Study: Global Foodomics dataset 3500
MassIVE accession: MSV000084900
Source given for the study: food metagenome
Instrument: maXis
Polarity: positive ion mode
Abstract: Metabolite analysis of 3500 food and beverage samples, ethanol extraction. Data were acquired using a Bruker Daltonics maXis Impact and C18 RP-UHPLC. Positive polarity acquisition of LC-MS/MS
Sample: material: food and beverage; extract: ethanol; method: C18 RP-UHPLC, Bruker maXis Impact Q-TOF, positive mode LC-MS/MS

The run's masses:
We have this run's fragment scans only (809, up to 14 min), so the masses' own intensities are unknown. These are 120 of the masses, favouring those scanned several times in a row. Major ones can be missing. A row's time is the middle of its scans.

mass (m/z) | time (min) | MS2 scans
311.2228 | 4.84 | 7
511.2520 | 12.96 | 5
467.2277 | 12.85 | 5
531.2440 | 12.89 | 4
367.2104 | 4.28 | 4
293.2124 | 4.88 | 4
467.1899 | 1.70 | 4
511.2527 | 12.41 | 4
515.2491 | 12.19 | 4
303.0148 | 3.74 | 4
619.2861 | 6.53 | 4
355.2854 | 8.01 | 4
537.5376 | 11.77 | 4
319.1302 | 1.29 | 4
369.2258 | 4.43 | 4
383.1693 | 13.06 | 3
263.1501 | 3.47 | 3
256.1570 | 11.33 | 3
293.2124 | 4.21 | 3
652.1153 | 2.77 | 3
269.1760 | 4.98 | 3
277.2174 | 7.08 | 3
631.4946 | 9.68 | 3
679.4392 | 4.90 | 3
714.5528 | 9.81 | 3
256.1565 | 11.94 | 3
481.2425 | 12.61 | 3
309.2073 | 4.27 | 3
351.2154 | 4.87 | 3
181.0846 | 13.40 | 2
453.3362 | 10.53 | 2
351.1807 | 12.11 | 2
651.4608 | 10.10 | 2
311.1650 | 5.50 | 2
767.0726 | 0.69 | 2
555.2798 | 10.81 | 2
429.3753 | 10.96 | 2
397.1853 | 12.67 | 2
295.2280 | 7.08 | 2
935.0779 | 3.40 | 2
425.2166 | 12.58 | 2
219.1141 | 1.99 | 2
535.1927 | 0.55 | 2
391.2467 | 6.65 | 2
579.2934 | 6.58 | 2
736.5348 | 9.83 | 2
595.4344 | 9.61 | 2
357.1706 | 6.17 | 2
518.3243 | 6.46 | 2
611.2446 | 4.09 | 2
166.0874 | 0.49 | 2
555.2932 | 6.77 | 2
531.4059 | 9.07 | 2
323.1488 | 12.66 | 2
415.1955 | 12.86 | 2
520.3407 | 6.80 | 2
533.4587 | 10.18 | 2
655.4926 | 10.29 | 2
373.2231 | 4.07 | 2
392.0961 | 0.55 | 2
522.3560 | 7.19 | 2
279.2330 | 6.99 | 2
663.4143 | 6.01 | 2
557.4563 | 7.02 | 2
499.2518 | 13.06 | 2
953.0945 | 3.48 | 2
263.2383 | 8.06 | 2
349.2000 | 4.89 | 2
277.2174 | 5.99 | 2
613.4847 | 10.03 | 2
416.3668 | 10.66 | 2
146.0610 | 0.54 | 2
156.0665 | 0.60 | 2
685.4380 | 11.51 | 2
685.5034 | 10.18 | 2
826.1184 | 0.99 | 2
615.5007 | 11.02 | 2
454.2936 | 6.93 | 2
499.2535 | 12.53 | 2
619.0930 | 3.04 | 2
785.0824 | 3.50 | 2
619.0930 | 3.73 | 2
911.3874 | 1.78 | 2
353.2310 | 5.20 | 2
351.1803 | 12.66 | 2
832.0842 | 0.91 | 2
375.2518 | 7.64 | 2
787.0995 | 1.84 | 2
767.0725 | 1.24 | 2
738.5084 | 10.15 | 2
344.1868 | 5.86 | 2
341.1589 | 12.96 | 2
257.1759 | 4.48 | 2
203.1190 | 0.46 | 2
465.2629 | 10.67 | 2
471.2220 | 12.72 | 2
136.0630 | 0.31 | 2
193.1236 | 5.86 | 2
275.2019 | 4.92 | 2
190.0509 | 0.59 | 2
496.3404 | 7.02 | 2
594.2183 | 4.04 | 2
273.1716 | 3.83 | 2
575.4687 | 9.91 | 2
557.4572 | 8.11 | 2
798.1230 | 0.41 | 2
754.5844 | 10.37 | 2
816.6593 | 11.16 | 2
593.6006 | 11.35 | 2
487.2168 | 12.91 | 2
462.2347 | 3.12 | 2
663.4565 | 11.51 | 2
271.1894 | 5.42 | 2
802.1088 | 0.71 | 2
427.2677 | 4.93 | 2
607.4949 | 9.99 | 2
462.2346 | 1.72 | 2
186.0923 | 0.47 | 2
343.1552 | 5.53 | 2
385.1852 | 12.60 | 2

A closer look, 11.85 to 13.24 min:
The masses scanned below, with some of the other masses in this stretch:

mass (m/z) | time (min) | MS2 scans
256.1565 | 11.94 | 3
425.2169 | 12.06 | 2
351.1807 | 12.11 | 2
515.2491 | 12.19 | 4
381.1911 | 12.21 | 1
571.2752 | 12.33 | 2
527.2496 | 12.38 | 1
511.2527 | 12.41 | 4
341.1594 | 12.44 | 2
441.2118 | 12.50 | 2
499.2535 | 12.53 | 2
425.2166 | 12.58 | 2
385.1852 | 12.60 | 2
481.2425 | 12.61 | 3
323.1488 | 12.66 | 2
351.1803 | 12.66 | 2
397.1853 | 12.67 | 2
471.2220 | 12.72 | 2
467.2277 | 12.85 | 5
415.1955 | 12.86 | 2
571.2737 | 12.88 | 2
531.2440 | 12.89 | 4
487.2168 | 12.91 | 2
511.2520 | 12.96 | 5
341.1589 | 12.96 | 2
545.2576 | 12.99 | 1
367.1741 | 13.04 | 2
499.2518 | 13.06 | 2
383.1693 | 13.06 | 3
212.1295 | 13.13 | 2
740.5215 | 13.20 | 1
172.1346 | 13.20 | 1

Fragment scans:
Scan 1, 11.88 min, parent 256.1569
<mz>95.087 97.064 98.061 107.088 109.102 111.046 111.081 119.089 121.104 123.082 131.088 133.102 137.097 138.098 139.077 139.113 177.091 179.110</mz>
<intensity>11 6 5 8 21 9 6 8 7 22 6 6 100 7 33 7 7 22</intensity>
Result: Composition C13H22NO4+; not identified further.
Peak formulas, by exact mass:
- 139.113 C9H15O+
- 139.077 C8H11O2+
- 137.097 C9H13O+
- 133.102 C10H13+
- 131.088 C10H11+
- 111.081 C7H11O+
- 111.046 C6H7O2+
- 109.102 C8H13+
- 98.061 C5H8NO+
- 95.087 C7H11+

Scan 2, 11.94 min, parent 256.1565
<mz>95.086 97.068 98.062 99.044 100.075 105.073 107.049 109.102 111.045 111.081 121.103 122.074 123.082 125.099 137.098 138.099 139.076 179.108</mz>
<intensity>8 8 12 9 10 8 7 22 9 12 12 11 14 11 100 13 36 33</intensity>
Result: Composition C13H22NO4+; not identified further.
Peak formulas, by exact mass:
- 179.108 C11H15O2+
- 139.076 C8H11O2+
- 137.098 C9H13O+
- 122.074 C8H10O+•
- 121.103 C9H13+
- 111.081 C7H11O+
- 111.045 C6H7O2+
- 109.102 C8H13+
- 107.049 C7H7O+
- 99.044 C5H7O2+
- 95.086 C7H11+

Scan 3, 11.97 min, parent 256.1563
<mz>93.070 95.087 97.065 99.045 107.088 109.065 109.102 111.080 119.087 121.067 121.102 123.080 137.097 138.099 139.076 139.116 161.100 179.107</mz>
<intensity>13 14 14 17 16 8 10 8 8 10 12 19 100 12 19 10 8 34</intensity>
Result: Composition C13H22NO4+; not identified further.
Peak formulas, by exact mass:
- 179.107 C11H15O2+
- 139.076 C8H11O2+
- 137.097 C9H13O+
- 121.102 C9H13+
- 121.067 C8H9O+
- 119.087 C9H11+
- 109.102 C8H13+
- 99.045 C5H7O2+
- 97.065 C6H9O+
- 95.087 C7H11+
- 93.070 C7H9+

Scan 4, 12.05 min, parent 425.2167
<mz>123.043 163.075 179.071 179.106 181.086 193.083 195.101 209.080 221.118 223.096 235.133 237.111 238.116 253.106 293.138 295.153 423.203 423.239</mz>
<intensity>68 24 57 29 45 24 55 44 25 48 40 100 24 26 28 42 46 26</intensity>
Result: Ion C20H34NaO8+, likely [M+Na]+ of C20H34O8; structure open.
Peak formulas, by exact mass:
- 295.153 C14H24NaO5+
- 293.138 C14H22NaO5+
- 253.106 C11H18NaO5+
- 237.111 C11H18NaO4+
- 235.133 C12H20NaO3+
- 223.096 C10H16NaO4+
- 221.118 C13H17O3+
- 209.080 C9H14NaO4+
- 195.101 C9H16NaO3+
- 181.086 C10H13O3+
- 179.106 C9H16NaO2+
- 179.071 C10H11O3+
- 123.043 C5H8NaO2+

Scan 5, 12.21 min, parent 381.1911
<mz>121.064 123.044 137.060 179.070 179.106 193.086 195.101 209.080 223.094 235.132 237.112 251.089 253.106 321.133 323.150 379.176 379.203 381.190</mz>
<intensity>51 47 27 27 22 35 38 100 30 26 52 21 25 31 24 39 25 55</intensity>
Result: Ion C18H30NaO7+, likely [M+Na]+ of C18H30O7; structure open.
Peak formulas, by exact mass:
- 381.190 C18H30NaO7+ (precursor)
- 321.133 C15H22NaO6+
- 253.106 C11H18NaO5+
- 237.112 C11H18NaO4+
- 235.132 C12H20NaO3+
- 209.080 C9H14NaO4+
- 195.101 C9H16NaO3+
- 193.086 C9H14NaO3+
- 179.106 C9H16NaO2+
- 179.070 C8H12NaO3+
- 121.064 C6H10NaO+

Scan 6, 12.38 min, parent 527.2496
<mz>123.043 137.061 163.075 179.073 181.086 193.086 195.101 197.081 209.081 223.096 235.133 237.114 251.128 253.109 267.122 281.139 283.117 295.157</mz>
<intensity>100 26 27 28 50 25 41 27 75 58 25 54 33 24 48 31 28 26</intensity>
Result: Ion formula probably C24H40NaO11+. This spectrum alone may not be enough to confirm it.
Peak formulas, by exact mass:
- 295.157 C16H23O5+
- 283.117 C12H20NaO6+
- 267.122 C12H20NaO5+
- 253.109 C13H17O5+
- 251.128 C12H20NaO4+
- 237.114 C13H17O4+
- 223.096 C10H16NaO4+
- 209.081 C9H14NaO4+
- 197.081 C8H14NaO4+
- 195.101 C9H16NaO3+
- 193.086 C9H14NaO3+
- 181.086 C8H14NaO3+
- 163.075 C8H12NaO2+
- 137.061 C8H9O2+
- 123.043 C5H8NaO2+

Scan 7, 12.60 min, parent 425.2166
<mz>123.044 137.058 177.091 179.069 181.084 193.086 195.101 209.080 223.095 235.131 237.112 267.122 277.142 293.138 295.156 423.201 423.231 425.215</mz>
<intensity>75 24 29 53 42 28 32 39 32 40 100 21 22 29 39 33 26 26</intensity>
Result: Ion C20H34NaO8+, likely [M+Na]+ of C20H34O8; structure open.
Peak formulas, by exact mass:
- 425.215 C20H34NaO8+ (precursor)
- 293.138 C14H22NaO5+
- 277.142 C14H22NaO4+
- 267.122 C12H20NaO5+
- 237.112 C11H18NaO4+
- 235.131 C12H20NaO3+
- 223.095 C10H16NaO4+
- 209.080 C9H14NaO4+
- 195.101 C9H16NaO3+
- 193.086 C9H14NaO3+
- 181.084 C8H14NaO3+
- 179.069 C8H12NaO3+
- 177.091 C9H14NaO2+
- 137.058 C6H10NaO2+
- 123.044 C5H8NaO2+

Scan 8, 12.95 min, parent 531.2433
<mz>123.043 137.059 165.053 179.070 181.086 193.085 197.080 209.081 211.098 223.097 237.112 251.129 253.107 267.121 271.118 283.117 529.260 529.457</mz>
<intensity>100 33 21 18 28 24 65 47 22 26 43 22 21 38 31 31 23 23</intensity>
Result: Formula candidates: C23H40NaO12+, score 0.09. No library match.

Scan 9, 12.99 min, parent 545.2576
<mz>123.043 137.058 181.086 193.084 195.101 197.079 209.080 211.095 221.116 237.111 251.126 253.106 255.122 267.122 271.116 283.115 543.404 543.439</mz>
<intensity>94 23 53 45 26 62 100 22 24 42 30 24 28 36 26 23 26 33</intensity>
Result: Formula candidates: C24H42NaO12+, score 0.08. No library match.

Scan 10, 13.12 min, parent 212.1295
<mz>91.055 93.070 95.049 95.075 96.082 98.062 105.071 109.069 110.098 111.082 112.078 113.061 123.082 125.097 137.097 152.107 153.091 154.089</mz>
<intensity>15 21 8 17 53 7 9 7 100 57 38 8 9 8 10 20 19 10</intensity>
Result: Composition C11H18NO3+; not identified further.
Peak formulas, by exact mass:
- 153.091 C9H13O2+
- 137.097 C9H13O+
- 125.097 C8H13O+
- 113.061 C6H9O2+
- 112.078 C6H10NO+
- 111.082 C7H11O+
- 110.098 C7H12N+
- 105.071 C8H9+
- 96.082 C6H10N+
- 95.049 C6H7O+
- 93.070 C7H9+
- 91.055 C7H7+

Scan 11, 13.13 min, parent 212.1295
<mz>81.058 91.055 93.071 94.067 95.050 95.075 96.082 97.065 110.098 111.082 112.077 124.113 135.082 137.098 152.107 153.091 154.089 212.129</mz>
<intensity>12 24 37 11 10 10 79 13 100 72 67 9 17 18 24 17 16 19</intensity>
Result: Composition C11H18NO3+; not identified further.
Peak formulas, by exact mass:
- 212.129 C11H18NO3+ (precursor)
- 152.107 C9H14NO+
- 137.098 C9H13O+
- 135.082 C9H11O+
- 124.113 C8H14N+
- 112.077 C6H10NO+
- 111.082 C7H11O+
- 110.098 C7H12N+
- 97.065 C6H9O+
- 96.082 C6H10N+
- 95.050 C6H7O+
- 93.071 C7H9+
- 91.055 C7H7+

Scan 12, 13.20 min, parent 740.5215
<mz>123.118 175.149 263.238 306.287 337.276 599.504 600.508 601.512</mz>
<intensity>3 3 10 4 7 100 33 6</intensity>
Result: Lipid: PE 36:4 (C41H74NO8P, [M+H]+). Only the total of carbons and double bonds is known.
Peak formulas, by exact mass:
- 337.276 C21H37O3+
- 263.238 C18H31O+

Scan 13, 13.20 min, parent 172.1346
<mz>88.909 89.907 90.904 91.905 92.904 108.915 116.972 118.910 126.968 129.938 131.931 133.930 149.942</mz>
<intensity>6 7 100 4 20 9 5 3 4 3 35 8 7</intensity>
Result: Ion formula probably C9H18NO2+. Much of the strong signal is not assigned to this ion.

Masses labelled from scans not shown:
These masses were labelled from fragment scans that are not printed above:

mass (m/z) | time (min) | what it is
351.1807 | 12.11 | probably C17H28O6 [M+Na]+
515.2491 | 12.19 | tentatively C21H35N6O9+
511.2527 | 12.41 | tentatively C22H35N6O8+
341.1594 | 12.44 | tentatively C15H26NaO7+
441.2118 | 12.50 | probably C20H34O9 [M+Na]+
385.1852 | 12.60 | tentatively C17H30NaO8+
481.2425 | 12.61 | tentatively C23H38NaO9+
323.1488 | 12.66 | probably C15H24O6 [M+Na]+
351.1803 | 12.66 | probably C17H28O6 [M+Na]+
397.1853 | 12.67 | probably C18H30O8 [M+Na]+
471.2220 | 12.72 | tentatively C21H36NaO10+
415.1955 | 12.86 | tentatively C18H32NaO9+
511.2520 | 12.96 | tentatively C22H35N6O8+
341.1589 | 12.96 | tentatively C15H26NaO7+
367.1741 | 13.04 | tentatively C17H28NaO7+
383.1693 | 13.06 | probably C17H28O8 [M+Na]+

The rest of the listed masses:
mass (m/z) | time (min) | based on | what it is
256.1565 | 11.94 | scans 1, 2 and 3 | C13H22NO4+
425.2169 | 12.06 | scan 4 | probably C20H34O8 [M+Na]+
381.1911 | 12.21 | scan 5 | probably C18H30O7 [M+Na]+
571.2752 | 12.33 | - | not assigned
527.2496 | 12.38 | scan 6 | tentatively C24H40NaO11+
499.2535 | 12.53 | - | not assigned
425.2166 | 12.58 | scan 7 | probably C20H34O8 [M+Na]+
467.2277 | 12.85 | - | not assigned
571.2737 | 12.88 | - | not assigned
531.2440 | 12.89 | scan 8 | not assigned
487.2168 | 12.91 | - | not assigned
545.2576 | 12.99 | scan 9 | not assigned
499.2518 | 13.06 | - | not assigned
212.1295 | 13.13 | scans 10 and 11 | C11H18NO3+
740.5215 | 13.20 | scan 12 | PE 36:4, C41H74NO8P [M+H]+
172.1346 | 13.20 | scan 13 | tentatively C9H18NO2+ (the spectrum may be mixed)